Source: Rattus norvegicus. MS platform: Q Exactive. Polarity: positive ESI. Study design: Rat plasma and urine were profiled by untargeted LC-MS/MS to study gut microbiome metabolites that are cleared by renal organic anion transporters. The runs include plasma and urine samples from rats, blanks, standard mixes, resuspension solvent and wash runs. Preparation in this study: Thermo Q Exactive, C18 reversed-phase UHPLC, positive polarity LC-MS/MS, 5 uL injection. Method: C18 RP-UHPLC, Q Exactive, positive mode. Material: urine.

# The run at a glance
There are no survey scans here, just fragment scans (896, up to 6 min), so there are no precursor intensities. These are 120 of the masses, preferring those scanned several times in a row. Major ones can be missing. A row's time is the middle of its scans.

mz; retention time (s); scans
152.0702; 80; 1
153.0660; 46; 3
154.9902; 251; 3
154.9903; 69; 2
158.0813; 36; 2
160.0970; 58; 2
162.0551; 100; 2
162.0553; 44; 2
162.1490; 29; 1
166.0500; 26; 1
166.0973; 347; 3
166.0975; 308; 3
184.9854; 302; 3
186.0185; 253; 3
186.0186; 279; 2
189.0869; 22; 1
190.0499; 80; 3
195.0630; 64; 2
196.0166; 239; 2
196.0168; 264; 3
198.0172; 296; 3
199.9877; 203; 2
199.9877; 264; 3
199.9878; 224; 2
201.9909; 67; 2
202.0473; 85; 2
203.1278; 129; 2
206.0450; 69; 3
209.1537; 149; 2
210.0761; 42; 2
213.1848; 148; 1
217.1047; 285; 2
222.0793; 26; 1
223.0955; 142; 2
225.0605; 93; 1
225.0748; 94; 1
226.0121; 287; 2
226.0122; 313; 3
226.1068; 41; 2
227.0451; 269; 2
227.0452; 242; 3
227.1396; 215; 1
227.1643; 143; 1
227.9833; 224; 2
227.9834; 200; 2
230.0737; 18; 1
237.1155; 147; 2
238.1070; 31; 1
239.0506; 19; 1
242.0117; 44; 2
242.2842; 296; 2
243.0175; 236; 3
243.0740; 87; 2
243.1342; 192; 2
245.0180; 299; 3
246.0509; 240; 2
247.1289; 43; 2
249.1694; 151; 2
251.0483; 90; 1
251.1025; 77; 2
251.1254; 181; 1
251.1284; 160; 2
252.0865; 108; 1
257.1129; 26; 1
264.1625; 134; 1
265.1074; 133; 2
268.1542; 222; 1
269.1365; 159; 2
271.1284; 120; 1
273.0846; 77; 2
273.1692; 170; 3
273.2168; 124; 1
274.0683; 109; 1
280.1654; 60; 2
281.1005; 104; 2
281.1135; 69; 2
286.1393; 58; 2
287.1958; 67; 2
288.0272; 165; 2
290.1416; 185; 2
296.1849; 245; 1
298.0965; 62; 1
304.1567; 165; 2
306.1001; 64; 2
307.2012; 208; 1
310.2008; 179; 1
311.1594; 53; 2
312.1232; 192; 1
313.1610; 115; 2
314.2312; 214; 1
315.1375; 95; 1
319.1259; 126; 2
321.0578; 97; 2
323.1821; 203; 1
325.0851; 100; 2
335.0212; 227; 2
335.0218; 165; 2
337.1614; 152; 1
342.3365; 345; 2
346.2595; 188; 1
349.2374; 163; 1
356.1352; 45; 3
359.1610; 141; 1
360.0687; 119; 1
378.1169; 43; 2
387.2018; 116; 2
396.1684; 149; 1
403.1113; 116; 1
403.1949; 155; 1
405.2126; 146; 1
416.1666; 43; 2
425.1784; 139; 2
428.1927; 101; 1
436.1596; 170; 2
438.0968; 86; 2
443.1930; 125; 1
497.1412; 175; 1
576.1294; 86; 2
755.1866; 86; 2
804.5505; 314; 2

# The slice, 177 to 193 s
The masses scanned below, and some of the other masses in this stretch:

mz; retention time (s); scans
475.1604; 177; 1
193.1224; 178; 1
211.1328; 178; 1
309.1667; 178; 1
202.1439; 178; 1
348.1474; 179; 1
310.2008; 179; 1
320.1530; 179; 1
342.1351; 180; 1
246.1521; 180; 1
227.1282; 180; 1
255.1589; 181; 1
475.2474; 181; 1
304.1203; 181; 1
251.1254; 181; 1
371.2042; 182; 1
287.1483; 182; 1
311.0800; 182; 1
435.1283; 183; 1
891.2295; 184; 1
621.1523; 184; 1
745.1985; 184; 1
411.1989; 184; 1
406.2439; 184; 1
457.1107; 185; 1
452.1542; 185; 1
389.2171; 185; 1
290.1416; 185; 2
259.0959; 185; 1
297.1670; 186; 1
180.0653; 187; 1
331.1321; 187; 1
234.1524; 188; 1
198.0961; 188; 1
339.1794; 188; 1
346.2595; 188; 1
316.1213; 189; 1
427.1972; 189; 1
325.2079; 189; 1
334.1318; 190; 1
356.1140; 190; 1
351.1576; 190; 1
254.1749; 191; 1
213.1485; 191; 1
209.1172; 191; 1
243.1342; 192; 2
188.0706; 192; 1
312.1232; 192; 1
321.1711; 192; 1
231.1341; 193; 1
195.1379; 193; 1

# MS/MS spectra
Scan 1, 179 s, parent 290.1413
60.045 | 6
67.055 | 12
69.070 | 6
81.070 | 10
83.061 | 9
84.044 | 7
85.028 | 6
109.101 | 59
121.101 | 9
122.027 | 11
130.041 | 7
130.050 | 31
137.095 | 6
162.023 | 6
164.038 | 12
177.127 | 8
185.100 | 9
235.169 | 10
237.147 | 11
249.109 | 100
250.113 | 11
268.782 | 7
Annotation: Fragments with one fitting formula: 130.050 C5H8NO3+, 121.101 C9H13+, 109.101 C8H13+, 85.028 C4H5O2+, 84.044 C4H6NO+, 83.061 C4H7N2+, 81.070 C6H9+, 69.070 C5H9+, 67.055 C5H7+, 60.045 C2H6NO+.

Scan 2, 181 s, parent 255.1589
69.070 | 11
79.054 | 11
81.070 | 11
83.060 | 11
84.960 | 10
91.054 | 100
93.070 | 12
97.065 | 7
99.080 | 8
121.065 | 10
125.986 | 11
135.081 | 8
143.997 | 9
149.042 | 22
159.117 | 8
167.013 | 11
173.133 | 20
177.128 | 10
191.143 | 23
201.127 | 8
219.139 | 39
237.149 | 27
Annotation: The ion is C14H23O4+. (p = 0.99).
Annotated peaks: m/z 69.070 C5H9+ (C9H14O4 lost); m/z 79.054 C6H7+ (C8H16O4 lost); m/z 81.070 C6H9+ (C8H14O4 lost); m/z 91.054 C7H7+ (C7H16O4 lost); m/z 93.070 C7H9+ (C7H14O4 lost); m/z 97.065 C6H9O+ (C8H14O3 lost); m/z 99.080 C6H11O+ (C8H12O3 lost); m/z 121.065 C8H9O+ (C6H14O3 lost); m/z 135.081 C9H11O+ (C5H12O3 lost); m/z 159.117 C12H15+; m/z 173.133 C13H17+; m/z 177.128 C12H17O+ (C2H6O3 lost); m/z 191.143 C13H19O+ (CH2O2 + H2O lost); m/z 201.127 C14H17O+ (3 H2O lost); m/z 219.139 C14H19O2+ (2 H2O lost); m/z 237.149 C14H21O3+ (H2O lost)

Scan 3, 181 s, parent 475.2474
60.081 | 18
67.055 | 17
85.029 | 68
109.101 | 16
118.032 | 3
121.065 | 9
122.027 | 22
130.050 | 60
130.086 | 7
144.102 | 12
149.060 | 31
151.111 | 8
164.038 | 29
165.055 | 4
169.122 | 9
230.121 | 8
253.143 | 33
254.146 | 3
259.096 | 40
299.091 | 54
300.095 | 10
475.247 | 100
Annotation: Likely formula C22H38N2O7S ([M+H]+, ion C22H39N2O7S+). (p = 0.76).
Structure candidates for C22H38N2O7S [M+H]+, most likely first: CCCCCC=CC(CC(=O)OC(CC(=O)[O-])C[N+](C)(C)C)SCC(NC(C)=O)C(=O)O (in silico): 0.11; CCCCCC=CC(CC(=O)OC(CCC(=O)[O-])[N+](C)(C)C)SCC(NC(C)=O)C(=O)O (in silico): 0.05; not listed: 0.84
Annotated peaks: m/z 60.081 C3H10N+; m/z 67.055 C5H7+; m/z 85.029 C4H5O2+; m/z 109.101 C8H13+; m/z 118.032 C4H8NOS+; m/z 121.065 C8H9O+; m/z 122.027 C3H8NO2S+; m/z 130.050 C5H8NO3+; m/z 130.086 C6H12NO2+; m/z 144.102 C7H14NO2+; m/z 149.060 C9H9O2+; m/z 151.111 C10H15O+; m/z 164.038 C5H10NO3S+; m/z 165.055 C9H9O3+; m/z 169.122 C10H17O2+; m/z 230.121 C11H20NO2S+; m/z 253.143 C14H21O4+; m/z 299.091 C9H19N2O7S+ (C13H20 lost); m/z 475.247 precursor

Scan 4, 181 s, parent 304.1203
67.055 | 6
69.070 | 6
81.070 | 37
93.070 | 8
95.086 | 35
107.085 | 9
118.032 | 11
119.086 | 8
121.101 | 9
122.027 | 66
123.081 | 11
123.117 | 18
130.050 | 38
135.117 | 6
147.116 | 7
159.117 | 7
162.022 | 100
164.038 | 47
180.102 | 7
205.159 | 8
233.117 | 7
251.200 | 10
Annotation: Tentative formulas, best first: C13H22NO5S+ 0.32. Fragments with one fitting formula: 159.117 C12H15+, 147.116 C11H15+, 135.117 C10H15+, 130.050 C5H8NO3+, 123.117 C9H15+, 123.081 C8H11O+, 121.101 C9H13+, 119.086 C9H11+, 107.085 C8H11+, 95.086 C7H11+, 93.070 C7H9+, 81.070 C6H9+, 69.070 C5H9+, 67.055 C5H7+.

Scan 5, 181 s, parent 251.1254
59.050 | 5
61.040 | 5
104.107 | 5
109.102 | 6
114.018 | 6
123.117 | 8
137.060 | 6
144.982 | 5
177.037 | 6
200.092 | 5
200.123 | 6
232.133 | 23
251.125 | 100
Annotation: Fragments with one fitting formula: 123.117 C9H15+, 109.102 C8H13+, 104.107 C5H14NO+, 59.050 C3H7O+.

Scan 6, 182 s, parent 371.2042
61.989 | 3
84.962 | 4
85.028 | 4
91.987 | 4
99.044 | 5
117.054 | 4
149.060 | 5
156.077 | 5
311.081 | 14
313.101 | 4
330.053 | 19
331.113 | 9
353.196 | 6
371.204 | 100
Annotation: Fragments with one fitting formula: 156.077 C6H10N3O2+, 117.054 C5H9O3+, 85.028 C4H5O2+.

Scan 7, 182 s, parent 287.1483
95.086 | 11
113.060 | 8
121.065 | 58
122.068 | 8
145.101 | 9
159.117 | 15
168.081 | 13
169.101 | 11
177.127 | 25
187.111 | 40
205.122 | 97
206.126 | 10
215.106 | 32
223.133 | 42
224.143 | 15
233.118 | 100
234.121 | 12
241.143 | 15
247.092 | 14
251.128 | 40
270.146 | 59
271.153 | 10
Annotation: Likely formula C14H22O6 ([M+H]+, ion C14H23O6+). (p = 0.90).
Annotated peaks: m/z 95.086 C7H11+ (C7H12O6 lost); m/z 113.060 C6H9O2+ (C8H14O4 lost); m/z 121.065 C8H9O+ (C6H14O5 lost); m/z 145.101 C11H13+; m/z 159.117 C12H15+; m/z 169.101 C13H13+; m/z 177.127 C12H17O+ (C2H6O5 lost); m/z 187.111 C13H15O+; m/z 205.122 C13H17O2+; m/z 215.106 C14H15O2+; m/z 223.133 C13H19O3+ (CH2O2 + H2O lost); m/z 233.118 C14H17O3+ (3 H2O lost); m/z 241.143 C13H21O4+ (CH2O2 lost); m/z 251.128 C14H19O4+ (2 H2O lost); m/z 270.146 C14H22O5+•

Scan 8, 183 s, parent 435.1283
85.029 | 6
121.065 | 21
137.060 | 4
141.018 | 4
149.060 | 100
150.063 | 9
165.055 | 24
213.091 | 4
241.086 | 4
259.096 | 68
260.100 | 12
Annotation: Likely formula C21H22O10 ([M+H]+, ion C21H23O10+). (p = 0.95).
Structure candidates for C21H22O10 [M+H]+, most likely first: CC(C(=O)c1ccc(OC2OC(C(=O)O)C(O)C(O)C2O)cc1O)c1ccc(O)cc1: 0.23; not listed: 0.77
Annotated peaks: m/z 85.029 C4H5O2+; m/z 121.065 C8H9O+; m/z 137.060 C8H9O2+; m/z 141.018 C6H5O4+; m/z 149.060 C9H9O2+; m/z 165.055 C9H9O3+; m/z 213.091 C14H13O2+; m/z 259.096 C15H15O4+ (C6H8O6 lost)

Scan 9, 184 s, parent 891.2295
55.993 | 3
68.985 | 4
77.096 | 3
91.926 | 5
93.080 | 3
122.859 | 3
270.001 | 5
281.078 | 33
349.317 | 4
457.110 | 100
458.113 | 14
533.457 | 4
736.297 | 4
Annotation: Comes out with scan 8, and the two masses fit one molecule, C21H22O10, as [M+H]+ there and [2M+Na]+ here. So this ion is probably C42H44NaO20+.
Annotated peaks: m/z 281.078 C15H14NaO4+; m/z 457.110 C21H22NaO10+

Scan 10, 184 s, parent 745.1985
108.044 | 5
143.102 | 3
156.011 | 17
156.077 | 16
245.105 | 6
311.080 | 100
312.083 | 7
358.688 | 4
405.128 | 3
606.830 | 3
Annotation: Fragments with one fitting formula: 156.077 C6H10N3O2+, 108.044 C6H6NO+.

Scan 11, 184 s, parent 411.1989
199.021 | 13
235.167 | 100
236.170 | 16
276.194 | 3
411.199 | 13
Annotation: Likely formula C19H32O8 ([M+Na]+, ion C19H32NaO8+). (p = 0.97).
Annotated peaks: m/z 199.021 C6H8NaO6+; m/z 235.167 C13H24NaO2+ (C6H8O6 lost); m/z 411.199 precursor

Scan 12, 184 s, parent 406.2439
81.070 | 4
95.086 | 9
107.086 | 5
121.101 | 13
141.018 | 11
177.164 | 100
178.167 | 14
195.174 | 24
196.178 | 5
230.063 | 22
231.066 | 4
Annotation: Comes out with scan 11, and together they fit one molecule, C19H32O8, as [M+Na]+ there and [M+NH4]+ here. So this ion is probably C19H36NO8+.
Annotated peaks: m/z 81.070 C6H9+; m/z 95.086 C7H11+; m/z 107.086 C8H11+; m/z 121.101 C9H13+; m/z 141.018 C6H5O4+; m/z 177.164 C13H21+; m/z 195.174 C13H23O+

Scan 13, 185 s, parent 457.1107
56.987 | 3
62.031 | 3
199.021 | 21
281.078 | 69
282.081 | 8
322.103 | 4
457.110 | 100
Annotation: Elutes with scan 8, and the two masses fit one molecule, C21H22O10, as [M+H]+ there and [M+Na]+ here. So this ion is probably C21H22NaO10+.
Structure candidates for C21H22O10 [M+Na]+, most likely first: Genoketide A2, CC(=O)Cc1cc2cccc(OC3OC(C(=O)O)C(O)C(O)C3O)c2c(O)c1C(C)=O: 0.15; not listed: 0.85
Annotated peaks: m/z 199.021 C6H8NaO6+; m/z 281.078 C15H14NaO4+ (C6H8O6 lost); m/z 457.110 precursor

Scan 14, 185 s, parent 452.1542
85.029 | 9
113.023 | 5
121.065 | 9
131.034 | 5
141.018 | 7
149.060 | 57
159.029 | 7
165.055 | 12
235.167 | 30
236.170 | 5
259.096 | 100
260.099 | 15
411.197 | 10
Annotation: Elutes with scan 8, and the two masses fit one molecule, C21H22O10, as [M+H]+ there and [M+NH4]+ here. So this ion is probably C21H26NO10+.
Structure candidates for C21H22O10 [M+NH4]+, most likely first: CC(C(=O)c1ccc(OC2OC(C(=O)O)C(O)C(O)C2O)cc1O)c1ccc(O)cc1: 0.16; O=C(CCc1ccccc1O)c1cc(O)ccc1OC1OC(C(=O)O)C(O)C(O)C1O: 0.05; O=C(CCc1ccccc1O)c1cc(OC2OC(C(=O)O)C(O)C(O)C2O)ccc1O: 0.04; not listed: 0.75
Annotated peaks: m/z 85.029 C4H5O2+; m/z 113.023 C5H5O3+; m/z 121.065 C8H9O+; m/z 131.034 C5H7O4+; m/z 141.018 C6H5O4+; m/z 149.060 C9H9O2+; m/z 159.029 C6H7O5+; m/z 165.055 C9H9O3+; m/z 259.096 C15H15O4+ (C6H11NO6 lost)

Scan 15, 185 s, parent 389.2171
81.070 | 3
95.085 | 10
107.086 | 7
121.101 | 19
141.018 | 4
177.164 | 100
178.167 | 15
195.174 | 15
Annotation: Comes out with scan 11, and the two masses fit one molecule, C19H32O8, as [M+Na]+ there and [M+H]+ here. So this ion is probably C19H33O8+.
Annotated peaks: m/z 95.085 C7H11+; m/z 107.086 C8H11+; m/z 121.101 C9H13+; m/z 177.164 C13H21+; m/z 195.174 C13H23O+ (C6H10O7 lost)

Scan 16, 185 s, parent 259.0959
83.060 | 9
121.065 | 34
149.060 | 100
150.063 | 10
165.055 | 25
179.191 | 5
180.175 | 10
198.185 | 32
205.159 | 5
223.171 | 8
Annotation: [M+H]+ of C15H14O4, probably O-Desmethylangolensin, CC(C(=O)c1ccc(O)cc1O)c1ccc(O)cc1. A better scan would help confirm this. (p = 0.83).
Structure candidates for C15H14O4 [M+H]+, most likely first: O-Desmethylangolensin, CC(C(=O)c1ccc(O)cc1O)c1ccc(O)cc1: 0.83; not listed: 0.17
Annotated peaks: m/z 121.065 C8H9O+ (*C(C)c1ccc(O)cc1); m/z 149.060 C9H9O2+ (*C(=O)C(C)c1ccc(O)cc1); m/z 165.055 C9H9O3+ (*C(C)C(=O)c1ccc(O)cc1O)

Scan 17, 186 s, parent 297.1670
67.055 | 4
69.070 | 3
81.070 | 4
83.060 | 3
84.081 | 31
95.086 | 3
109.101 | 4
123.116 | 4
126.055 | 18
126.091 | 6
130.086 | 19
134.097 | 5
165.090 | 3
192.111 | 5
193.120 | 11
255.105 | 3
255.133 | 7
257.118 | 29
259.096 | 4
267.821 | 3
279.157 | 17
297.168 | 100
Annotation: Losses from the precursor: H2O to 279.157. Fragments with one fitting formula: 134.097 C9H12N+, 130.086 C6H12NO2+, 123.116 C9H15+, 109.101 C8H13+, 95.086 C7H11+, 84.081 C5H10N+, 83.060 C4H7N2+, 81.070 C6H9+, 69.070 C5H9+, 67.055 C5H7+.

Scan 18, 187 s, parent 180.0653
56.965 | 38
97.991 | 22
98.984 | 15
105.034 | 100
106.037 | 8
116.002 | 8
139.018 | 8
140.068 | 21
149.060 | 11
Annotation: The ion is C9H10NO3+.

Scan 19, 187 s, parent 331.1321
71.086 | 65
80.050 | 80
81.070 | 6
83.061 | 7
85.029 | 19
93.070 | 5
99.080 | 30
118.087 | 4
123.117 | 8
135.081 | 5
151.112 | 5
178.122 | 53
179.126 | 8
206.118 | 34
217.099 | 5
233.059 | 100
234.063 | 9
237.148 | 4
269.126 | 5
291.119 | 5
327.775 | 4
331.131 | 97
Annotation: Tentative formulas, best first: C14H23N2O5S+ 0.52. If right, neutral C14H22N2O5S, [M+H]+. If C14H23N2O5S+: fragment formulas: 233.059 C8H13N2O4S+, 206.118 C12H16NO2+, 178.122 C11H16NO+, 151.112 C10H15O+, 135.081 C9H11O+, 123.117 C9H15+, 118.087 C5H12NO2+, 99.080 C6H11O+, 93.070 C7H9+, 85.029 C4H5O2+, 83.061 C4H7N2+, 81.070 C6H9+, 80.050 C5H6N+, 71.086 C5H11+.

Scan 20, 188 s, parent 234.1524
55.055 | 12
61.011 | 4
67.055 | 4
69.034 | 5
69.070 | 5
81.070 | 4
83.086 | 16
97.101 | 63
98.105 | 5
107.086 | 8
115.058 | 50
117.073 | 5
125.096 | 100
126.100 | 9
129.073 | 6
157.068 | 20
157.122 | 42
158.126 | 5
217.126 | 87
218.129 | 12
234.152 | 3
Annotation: Likely formula C11H20O2S ([M+NH4]+, ion C11H24NO2S+). (p = 0.74).
Annotated peaks: m/z 55.055 C4H7+ (C7H17NO2S lost); m/z 67.055 C5H7+; m/z 69.034 C4H5O+; m/z 69.070 C5H9+ (C6H15NO2S lost); m/z 83.086 C6H11+ (C5H13NO2S lost); m/z 97.101 C7H13+ (C4H11NO2S lost); m/z 107.086 C8H11+; m/z 115.058 C6H11S+ (C5H13NO2 lost); m/z 117.073 C6H13S+ (C5H11NO2 lost); m/z 125.096 C8H13O+; m/z 129.073 C7H13S+ (C4H11NO2 lost); m/z 157.068 C8H13OS+; m/z 157.122 C9H17O2+ (C2H7NS lost); m/z 217.126 C11H21O2S+ (NH3 lost); m/z 234.152 precursor

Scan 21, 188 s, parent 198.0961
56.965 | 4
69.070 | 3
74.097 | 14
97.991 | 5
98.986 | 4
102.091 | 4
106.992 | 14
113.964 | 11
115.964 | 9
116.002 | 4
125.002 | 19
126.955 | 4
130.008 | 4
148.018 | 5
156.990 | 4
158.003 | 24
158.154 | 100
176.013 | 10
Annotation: Fragments with one fitting formula: 74.097 C4H12N+.

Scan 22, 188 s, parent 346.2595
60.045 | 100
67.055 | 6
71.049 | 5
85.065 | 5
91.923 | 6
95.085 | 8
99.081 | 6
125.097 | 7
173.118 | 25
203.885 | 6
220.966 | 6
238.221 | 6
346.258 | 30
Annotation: Best ion formula, uncertain: C18H36NO5+. (p = 0.64).
Structure candidates for C18H35NO5 [M+H]+, most likely first: Broussonetine D, O=C(CCCCO)CCCCCCCCC1NC(CO)C(O)C1O: 0.11; Broussonetine C, O=C(CCCO)CCCCCCCCCC1NC(CO)C(O)C1O: 0.04; not listed: 0.85
Annotated peaks: m/z 60.045 C2H6NO+; m/z 67.055 C5H7+; m/z 71.049 C4H7O+; m/z 85.065 C5H9O+; m/z 95.085 C7H11+; m/z 99.081 C6H11O+; m/z 125.097 C8H13O+; m/z 173.118 C9H17O3+ (C9H19NO2 lost); m/z 346.258 precursor

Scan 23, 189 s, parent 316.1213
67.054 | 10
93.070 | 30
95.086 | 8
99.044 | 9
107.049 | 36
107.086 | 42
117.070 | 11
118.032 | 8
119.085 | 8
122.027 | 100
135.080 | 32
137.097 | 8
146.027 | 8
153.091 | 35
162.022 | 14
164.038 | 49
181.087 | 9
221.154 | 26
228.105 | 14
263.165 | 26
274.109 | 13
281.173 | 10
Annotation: Likely formula C14H21NO5S ([M+H]+, ion C14H22NO5S+). (p = 0.83).
Annotated peaks: m/z 67.054 C5H7+; m/z 93.070 C7H9+; m/z 95.086 C7H11+; m/z 99.044 C5H7O2+; m/z 107.049 C7H7O+; m/z 107.086 C8H11+; m/z 117.070 C9H9+ (C5H13NO5S lost); m/z 118.032 C4H8NOS+ (C10H14O4 lost); m/z 119.085 C9H11+ (C5H11NO5S lost); m/z 122.027 C3H8NO2S+ (C11H14O3 lost); m/z 135.080 C9H11O+ (C5H11NO4S lost); m/z 137.097 C9H13O+ (C5H9NO4S lost); m/z 146.027 C5H8NO2S+ (C9H14O3 lost); m/z 153.091 C9H13O2+ (C5H9NO3S lost); m/z 162.022 C5H8NO3S+ (C9H14O2 lost); m/z 164.038 C5H10NO3S+ (C9H12O2 lost); m/z 221.154 C14H21O2+ (HNO3S lost); m/z 228.105 C11H18NO2S+ (C3H4O3 lost)

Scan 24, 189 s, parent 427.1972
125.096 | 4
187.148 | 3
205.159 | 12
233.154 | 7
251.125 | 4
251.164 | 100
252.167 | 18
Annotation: Tentative formulas, best first: C22H27N4O5+ 0.55. If right, neutral C22H26N4O5, [M+H]+. If C22H27N4O5+: assigned product ions: 251.164 C15H23O3+, 233.154 C15H21O2+, 205.159 C14H21O+.

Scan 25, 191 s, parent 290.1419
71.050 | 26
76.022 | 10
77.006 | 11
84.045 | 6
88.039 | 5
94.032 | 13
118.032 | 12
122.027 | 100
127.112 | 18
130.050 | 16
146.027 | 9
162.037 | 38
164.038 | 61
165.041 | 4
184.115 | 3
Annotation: Likely formula C13H23NO4S ([M+H]+, ion C13H24NO4S+). (p = 0.92).
Annotated peaks: m/z 71.050 C4H7O+; m/z 76.022 C2H6NS+; m/z 77.006 C2H5OS+; m/z 84.045 C4H6NO+; m/z 88.039 C3H6NO2+; m/z 94.032 C2H8NOS+ (C11H16O3 lost); m/z 118.032 C4H8NOS+ (C9H16O3 lost); m/z 122.027 C3H8NO2S+ (C10H16O2 lost); m/z 127.112 C8H15O+ (C5H9NO3S lost); m/z 130.050 C5H8NO3+ (C8H16OS lost); m/z 146.027 C5H8NO2S+ (C8H16O2 lost); m/z 164.038 C5H10NO3S+ (C8H14O lost)

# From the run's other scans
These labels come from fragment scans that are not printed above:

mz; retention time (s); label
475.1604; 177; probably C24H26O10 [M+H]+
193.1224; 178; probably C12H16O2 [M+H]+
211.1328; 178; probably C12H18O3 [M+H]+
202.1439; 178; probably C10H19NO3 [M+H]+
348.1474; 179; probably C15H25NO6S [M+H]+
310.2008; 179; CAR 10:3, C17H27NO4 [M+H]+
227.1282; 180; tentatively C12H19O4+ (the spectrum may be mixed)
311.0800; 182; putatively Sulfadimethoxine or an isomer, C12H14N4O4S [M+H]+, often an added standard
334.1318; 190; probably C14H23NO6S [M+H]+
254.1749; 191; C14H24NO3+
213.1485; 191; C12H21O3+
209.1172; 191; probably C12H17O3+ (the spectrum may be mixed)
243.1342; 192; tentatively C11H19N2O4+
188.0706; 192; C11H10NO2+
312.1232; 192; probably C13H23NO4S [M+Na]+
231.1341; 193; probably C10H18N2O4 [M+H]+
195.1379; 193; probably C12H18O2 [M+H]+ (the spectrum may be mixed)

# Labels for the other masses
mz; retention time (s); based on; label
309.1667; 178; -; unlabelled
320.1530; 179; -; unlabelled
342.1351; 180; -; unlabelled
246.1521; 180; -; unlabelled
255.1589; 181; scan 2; C14H23O4+
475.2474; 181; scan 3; probably C22H38N2O7S [M+H]+
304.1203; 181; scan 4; unlabelled
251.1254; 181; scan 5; unlabelled
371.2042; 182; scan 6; unlabelled
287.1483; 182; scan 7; probably C14H22O6 [M+H]+
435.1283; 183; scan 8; probably C21H22O10 [M+H]+
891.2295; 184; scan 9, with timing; probably [2M+Na]+ of the molecule that gives 435.1283 (C21H22O10)
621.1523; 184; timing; probably [2M+H]+ of the molecule that gives 311.0800 (putatively Sulfadimethoxine or an isomer), often an added standard
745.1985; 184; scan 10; unlabelled
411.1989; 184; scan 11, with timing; probably [M+Na]+ of the molecule that gives 389.2171 (C19H32O8)
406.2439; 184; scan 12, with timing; probably [M+NH4]+ of the molecule that gives 389.2171 (C19H32O8)
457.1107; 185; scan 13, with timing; probably [M+Na]+ of the molecule that gives 435.1283 (C21H22O10)
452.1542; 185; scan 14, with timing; probably [M+NH4]+ of the molecule that gives 435.1283 (C21H22O10)
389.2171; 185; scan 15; probably C19H32O8 [M+H]+
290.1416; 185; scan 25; probably C13H23NO4S [M+H]+
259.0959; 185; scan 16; likely O-Desmethylangolensin, C15H14O4 [M+H]+
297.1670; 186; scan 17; unlabelled
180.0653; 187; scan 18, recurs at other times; probably C9H10NO3+ (perhaps background, or a peak's tail)
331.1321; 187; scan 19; unlabelled
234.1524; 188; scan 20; probably C11H20O2S [M+NH4]+
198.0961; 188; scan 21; unlabelled
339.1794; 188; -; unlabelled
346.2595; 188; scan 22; tentatively C18H36NO5+
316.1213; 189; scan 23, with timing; probably [M+H-H2O]+ of the molecule that gives 334.1318 (C14H23NO6S)
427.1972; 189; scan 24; unlabelled
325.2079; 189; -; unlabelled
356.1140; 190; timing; probably [M+Na]+ of the molecule that gives 334.1318 (C14H23NO6S)
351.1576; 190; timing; probably [M+NH4]+ of the molecule that gives 334.1318 (C14H23NO6S)
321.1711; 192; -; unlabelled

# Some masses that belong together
- At 182 s, 2 masses probably come from one molecule, putatively Sulfadimethoxine or an isomer (C12H14N4O4S), often an added standard: 311.0800 [M+H]+ and 621.1523 [2M+H]+.
- At 183 s, 4 masses probably come from one molecule, C21H22O10: 435.1283 [M+H]+, 457.1107 [M+Na]+, 452.1542 [M+NH4]+ and 891.2295 [2M+Na]+.
- At 185 s, 3 masses probably come from one molecule, C19H32O8: 389.2171 [M+H]+, 411.1989 [M+Na]+ and 406.2439 [M+NH4]+.
- At 190 s, 4 masses probably come from one molecule, C14H23NO6S: 334.1318 [M+H]+, 356.1140 [M+Na]+, 351.1576 [M+NH4]+ and 316.1213 [M+H-H2O]+.